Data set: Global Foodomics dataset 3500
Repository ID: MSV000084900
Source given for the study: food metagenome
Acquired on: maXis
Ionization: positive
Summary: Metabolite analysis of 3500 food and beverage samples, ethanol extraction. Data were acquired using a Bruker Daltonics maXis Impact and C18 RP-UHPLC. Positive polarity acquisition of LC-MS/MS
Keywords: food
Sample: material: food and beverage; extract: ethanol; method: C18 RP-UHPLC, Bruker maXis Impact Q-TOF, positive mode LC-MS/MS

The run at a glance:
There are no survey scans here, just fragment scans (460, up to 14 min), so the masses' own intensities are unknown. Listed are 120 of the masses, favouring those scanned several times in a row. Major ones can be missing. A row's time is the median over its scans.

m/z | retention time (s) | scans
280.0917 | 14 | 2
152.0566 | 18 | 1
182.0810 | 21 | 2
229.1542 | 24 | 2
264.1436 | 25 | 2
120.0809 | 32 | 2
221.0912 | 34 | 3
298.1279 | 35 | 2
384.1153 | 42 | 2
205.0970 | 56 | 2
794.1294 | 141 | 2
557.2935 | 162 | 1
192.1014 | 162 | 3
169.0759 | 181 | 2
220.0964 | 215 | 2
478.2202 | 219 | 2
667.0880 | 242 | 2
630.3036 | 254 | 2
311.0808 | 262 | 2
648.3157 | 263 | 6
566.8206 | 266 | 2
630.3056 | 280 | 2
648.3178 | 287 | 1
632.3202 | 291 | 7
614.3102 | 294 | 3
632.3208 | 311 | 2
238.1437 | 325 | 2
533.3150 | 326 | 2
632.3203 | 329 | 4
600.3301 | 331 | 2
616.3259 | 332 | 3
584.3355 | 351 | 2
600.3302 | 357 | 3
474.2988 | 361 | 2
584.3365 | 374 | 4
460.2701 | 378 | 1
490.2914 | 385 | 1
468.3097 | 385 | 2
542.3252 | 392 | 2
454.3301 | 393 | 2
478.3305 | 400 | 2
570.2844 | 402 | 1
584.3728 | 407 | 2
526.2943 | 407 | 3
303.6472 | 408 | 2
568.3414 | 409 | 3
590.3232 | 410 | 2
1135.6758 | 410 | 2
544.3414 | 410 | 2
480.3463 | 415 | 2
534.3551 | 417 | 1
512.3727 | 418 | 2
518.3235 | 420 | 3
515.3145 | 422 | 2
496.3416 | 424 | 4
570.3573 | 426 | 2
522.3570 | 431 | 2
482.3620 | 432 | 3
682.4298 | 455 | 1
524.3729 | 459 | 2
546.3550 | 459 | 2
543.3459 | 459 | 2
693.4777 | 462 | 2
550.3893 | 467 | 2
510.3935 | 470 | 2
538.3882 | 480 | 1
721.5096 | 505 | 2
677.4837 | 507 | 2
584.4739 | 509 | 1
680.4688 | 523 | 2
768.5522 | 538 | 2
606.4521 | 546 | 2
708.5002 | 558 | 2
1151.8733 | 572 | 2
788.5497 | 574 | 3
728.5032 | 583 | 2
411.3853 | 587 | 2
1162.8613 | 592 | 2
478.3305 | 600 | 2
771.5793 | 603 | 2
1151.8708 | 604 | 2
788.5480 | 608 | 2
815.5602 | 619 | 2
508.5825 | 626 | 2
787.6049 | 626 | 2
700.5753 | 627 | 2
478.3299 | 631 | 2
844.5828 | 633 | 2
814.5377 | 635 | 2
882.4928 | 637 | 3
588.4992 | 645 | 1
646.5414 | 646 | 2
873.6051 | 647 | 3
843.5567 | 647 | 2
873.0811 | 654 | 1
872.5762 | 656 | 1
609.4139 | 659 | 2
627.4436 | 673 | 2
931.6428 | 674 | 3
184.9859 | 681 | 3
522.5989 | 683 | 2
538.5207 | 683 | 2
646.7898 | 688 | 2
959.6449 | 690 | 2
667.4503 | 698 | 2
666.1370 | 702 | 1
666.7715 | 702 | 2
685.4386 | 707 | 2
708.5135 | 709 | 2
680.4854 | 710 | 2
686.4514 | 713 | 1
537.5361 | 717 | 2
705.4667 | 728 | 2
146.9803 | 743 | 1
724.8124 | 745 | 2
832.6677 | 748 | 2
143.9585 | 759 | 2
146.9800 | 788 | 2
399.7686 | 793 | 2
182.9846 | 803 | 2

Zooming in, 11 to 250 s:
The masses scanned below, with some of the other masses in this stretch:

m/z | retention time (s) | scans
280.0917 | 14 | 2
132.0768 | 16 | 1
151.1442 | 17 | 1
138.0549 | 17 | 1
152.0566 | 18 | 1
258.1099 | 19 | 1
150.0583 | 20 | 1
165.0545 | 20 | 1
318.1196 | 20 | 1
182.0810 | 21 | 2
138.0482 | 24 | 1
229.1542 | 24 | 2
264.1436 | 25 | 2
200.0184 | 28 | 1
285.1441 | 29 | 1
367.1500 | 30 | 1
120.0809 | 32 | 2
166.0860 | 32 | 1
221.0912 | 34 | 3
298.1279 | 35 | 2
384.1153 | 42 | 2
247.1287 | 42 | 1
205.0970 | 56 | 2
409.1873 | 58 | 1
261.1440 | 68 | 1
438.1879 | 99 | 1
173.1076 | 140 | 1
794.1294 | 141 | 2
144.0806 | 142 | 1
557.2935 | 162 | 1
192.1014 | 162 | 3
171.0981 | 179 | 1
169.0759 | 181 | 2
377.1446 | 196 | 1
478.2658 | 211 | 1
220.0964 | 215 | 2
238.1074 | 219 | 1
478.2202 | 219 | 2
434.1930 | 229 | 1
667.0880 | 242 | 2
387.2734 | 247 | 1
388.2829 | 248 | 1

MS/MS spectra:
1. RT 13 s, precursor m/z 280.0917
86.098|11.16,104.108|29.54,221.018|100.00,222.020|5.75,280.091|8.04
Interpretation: The ion is C8H20NNaO6P+. This scan alone may not settle the call.

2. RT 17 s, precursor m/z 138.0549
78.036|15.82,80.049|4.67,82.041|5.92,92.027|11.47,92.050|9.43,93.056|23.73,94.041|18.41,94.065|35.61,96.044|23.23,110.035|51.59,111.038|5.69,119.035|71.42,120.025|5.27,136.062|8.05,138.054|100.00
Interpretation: The ion is C7H8NO2+. This scan alone may not settle the call.

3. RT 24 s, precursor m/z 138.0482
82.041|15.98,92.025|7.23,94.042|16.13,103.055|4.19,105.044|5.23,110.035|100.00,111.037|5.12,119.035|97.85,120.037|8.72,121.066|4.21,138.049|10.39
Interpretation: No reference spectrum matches. No confident formula.

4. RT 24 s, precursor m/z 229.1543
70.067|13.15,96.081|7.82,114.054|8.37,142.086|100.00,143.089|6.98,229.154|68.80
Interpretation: The ion is C11H21N2O3+. This scan alone may not settle the call. Confidence 0.96.
Peak formulas, by exact mass: 96.081 = C6H10N+ (loss of C5H11NO3); 142.086 = C7H12NO2+ (loss of C4H9NO); 229.154 = C11H21N2O3+ precursor

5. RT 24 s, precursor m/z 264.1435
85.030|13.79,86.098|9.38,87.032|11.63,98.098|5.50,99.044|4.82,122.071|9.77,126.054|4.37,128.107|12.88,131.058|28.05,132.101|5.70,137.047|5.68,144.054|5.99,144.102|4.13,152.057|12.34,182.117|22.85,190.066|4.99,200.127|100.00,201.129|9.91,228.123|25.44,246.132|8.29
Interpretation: Ion formula probably C11H22NO6+. This scan alone may not settle the call.

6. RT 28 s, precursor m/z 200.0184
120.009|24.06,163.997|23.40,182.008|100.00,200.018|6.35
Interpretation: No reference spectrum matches. Ranked ion formulas (unconfirmed): C7H6NO6+, score 0.76. Neutral losses: H2O to 182.008, 2 H2O to 163.997.

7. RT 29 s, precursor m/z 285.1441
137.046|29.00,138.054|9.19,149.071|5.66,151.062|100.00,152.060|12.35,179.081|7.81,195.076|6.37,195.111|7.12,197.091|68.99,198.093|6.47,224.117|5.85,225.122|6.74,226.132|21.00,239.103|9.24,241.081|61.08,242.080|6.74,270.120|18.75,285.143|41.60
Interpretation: Ion formula probably C13H21N2O5+. This scan alone may not settle the call.

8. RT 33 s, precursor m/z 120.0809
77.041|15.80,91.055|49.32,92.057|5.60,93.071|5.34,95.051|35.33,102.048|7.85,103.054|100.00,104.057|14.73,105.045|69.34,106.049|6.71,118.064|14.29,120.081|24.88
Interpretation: The ion is C8H10N+. This scan alone may not settle the call.

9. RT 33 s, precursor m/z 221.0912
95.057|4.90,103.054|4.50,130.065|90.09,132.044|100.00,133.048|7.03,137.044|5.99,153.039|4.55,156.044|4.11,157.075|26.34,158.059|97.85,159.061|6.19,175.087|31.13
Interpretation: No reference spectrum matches. No confident formula. Neutral losses: CH2O2 to 175.087, CH2O2 + H2O to 157.075. Small ions: 130.065 C9H8N+.

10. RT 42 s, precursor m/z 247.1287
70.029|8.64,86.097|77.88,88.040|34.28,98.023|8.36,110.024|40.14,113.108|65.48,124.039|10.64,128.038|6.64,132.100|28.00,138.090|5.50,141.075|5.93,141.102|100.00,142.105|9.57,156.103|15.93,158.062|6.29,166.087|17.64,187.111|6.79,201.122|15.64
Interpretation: [M+H]+ of C10H18N2O5; a weak lead is aspartylleucine, CC(C)CC(NC(=O)C(N)CC(=O)O)C(=O)O or something close to it. Confidence 0.63. Class: Carboxylic acids and derivatives.
Peak formulas, by exact mass: 70.029 = C3H4NO+ (loss of C7H15NO4); 86.097 = C5H12N+ (loss of C5H7NO5); 88.040 = C3H6NO2+ (loss of C7H13NO3); 98.023 = C4H4NO2+ (loss of C6H15NO3); 110.024 = C5H4NO2+; 113.108 = C6H13N2+ (loss of C4H6O5); 124.039 = C6H6NO2+; 141.102 = C7H13N2O+ (loss of C3H6O4); 156.103 = C8H14NO2+ (loss of C2H5NO3); 166.087 = C9H12NO2+

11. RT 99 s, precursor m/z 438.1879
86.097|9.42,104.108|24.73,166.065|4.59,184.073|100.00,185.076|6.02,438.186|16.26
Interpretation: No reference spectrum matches. No confident formula. Small ions: 104.108 C5H14NO+, 86.097 C5H12N+.

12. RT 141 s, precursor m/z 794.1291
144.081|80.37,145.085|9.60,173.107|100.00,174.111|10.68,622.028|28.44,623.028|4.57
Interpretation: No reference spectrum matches. No confident formula. Small ions: 173.107 C11H13N2+, 144.081 C10H10N+.

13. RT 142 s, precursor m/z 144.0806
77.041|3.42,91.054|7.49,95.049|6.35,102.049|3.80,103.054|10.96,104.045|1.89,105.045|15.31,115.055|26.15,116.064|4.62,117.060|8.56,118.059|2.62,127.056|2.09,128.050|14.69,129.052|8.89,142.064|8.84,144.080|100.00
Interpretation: The ion is C10H10N+. May be an in-source fragment.

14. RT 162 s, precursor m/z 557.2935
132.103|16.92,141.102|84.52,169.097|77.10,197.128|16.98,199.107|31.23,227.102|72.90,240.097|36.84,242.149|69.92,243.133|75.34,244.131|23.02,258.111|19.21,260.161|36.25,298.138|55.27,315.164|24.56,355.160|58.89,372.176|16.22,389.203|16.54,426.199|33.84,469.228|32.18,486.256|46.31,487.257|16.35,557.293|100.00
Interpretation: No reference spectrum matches. No confident formula. Small ions: 132.103 C6H14NO2+.

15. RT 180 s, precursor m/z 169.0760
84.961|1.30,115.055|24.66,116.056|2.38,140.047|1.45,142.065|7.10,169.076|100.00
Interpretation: Tentatively Norharman, c1ccc2c(c1)[nH]c1cnccc12 (C11H8N2, [M+H]+). Confidence 0.58. Class: Indoles and derivatives.
Possible structures for C11H8N2 [M+H]+ (probability): Norharman, c1ccc2c(c1)[nH]c1cnccc12, p=58%; 5-Carboline, c1ccc2c(c1)[nH]c1ccncc12, p=5%; not listed, p=37%
Peak formulas, by exact mass: 115.055 = C9H7+ (loss of C2H2N2); 142.065 = C10H8N+ (loss of HCN); 169.076 = C11H9N2+ precursor

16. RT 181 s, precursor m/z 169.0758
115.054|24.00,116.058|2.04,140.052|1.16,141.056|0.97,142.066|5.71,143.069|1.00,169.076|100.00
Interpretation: Tentatively Norharman, c1ccc2c(c1)[nH]c1cnccc12 (C11H8N2, [M+H]+). Confidence 0.59. Class: Indoles and derivatives.
Possible structures for C11H8N2 [M+H]+ (probability): Norharman, c1ccc2c(c1)[nH]c1cnccc12, p=59%; 5-Carboline, c1ccc2c(c1)[nH]c1ccncc12, p=5%; not listed, p=36%
Peak formulas, by exact mass: 115.054 = C9H7+ (loss of C2H2N2); 142.066 = C10H8N+ (loss of HCN); 169.076 = C11H9N2+ precursor

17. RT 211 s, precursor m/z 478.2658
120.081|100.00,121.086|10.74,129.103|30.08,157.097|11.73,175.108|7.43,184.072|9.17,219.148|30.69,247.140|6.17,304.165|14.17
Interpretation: C23H36N5O6+; most likely C23H35N5O6 as [M+H]+. No structure assigned. This scan alone may not settle the call. Confidence 0.84.
Peak formulas, by exact mass: 120.081 = C8H10N+; 129.103 = C6H13N2O+; 157.097 = C7H13N2O2+; 175.108 = C7H15N2O3+; 247.140 = C9H19N4O4+; 304.165 = C16H22N3O3+ (loss of C7H14N2O3)

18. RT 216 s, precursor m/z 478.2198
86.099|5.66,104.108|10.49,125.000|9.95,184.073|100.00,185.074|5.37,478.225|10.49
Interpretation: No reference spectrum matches. Ranked ion formulas (unconfirmed): C21H37NO9P+, score 0.11. Small ions: 104.108 C5H14NO+.

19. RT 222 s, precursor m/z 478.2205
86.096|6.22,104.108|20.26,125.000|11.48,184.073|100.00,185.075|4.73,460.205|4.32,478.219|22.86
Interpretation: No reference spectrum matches. No confident formula. Small ions: 104.108 C5H14NO+, 86.096 C5H12N+.

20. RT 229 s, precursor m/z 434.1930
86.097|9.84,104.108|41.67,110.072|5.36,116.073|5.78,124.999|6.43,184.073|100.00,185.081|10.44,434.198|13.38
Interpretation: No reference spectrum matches. Ranked ion formulas (unconfirmed): C21H28N3O7+, score 0.59. The first would be C21H27N3O7 as [M+H]+. Under C21H28N3O7+: peaks explained: 185.081 C9H13O4+, 124.999 C4HN2O3+, 110.072 C5H8N3+, 104.108 C5H14NO+, 86.097 C5H12N+.

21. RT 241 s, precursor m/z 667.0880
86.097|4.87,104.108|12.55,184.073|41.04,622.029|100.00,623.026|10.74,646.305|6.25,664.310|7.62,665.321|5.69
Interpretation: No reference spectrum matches. No confident formula. Neutral losses: C2H7N to 622.029. Small ions: 104.108 C5H14NO+.

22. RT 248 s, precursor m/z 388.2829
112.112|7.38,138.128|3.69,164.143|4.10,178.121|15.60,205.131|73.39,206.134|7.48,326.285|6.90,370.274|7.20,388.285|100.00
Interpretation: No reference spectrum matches. Ranked ion formulas (unconfirmed): C19H38N3O5+, score 0.09. Small ions: 164.143 C11H18N+, 138.128 C9H16N+, 112.112 C7H14N+.

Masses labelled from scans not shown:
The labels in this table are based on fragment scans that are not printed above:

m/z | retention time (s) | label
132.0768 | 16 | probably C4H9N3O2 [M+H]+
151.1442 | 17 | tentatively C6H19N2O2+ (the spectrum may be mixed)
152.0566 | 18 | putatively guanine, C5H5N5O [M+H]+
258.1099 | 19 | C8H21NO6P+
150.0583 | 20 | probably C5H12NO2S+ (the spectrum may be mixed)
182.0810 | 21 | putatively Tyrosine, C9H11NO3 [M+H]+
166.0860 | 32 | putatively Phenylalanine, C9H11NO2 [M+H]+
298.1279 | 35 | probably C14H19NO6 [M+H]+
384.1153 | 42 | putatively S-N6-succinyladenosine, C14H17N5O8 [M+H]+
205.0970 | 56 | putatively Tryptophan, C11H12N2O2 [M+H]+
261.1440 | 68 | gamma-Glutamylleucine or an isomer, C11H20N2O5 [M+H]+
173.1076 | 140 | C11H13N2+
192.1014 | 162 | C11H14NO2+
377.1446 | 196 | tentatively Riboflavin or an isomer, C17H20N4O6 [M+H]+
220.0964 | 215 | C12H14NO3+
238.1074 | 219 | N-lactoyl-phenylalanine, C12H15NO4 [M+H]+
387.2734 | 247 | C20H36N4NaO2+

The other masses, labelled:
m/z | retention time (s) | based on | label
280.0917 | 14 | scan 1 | probably C8H20NNaO6P+
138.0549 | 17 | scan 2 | probably C7H8NO2+
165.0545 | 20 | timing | probably [M+H-NH3]+ of the molecule that gives 182.0810 (putatively Tyrosine)
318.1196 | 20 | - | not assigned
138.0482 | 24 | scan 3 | not assigned
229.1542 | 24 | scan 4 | probably C11H21N2O3+
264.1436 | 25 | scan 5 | tentatively C11H22NO6+
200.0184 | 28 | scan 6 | not assigned
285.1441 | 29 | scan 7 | tentatively C13H21N2O5+
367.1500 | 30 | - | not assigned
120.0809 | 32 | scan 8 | probably C8H10N+
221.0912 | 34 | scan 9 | not assigned
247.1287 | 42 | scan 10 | tentatively aspartylleucine or an isomer, C10H18N2O5 [M+H]+
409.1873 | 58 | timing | probably [2M+H]+ of the molecule that gives 205.0970 (putatively Tryptophan)
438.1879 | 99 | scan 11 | not assigned
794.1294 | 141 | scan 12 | not assigned
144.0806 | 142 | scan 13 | probably C10H10N+
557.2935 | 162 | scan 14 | not assigned
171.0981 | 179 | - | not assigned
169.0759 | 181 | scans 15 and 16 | tentatively Norharman, C11H8N2 [M+H]+
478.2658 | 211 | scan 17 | probably C23H35N5O6 [M+H]+
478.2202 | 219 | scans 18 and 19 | not assigned
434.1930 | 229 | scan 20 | not assigned
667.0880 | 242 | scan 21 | not assigned
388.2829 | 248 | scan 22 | not assigned

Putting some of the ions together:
- At 21 s, 2 masses probably come from one molecule, putatively Tyrosine (C9H11NO3): 182.0810 [M+H]+ and 165.0545 [M+H-NH3]+.
- At 56 s, 2 masses probably come from one molecule, putatively Tryptophan (C11H12N2O2): 205.0970 [M+H]+ and 409.1873 [2M+H]+.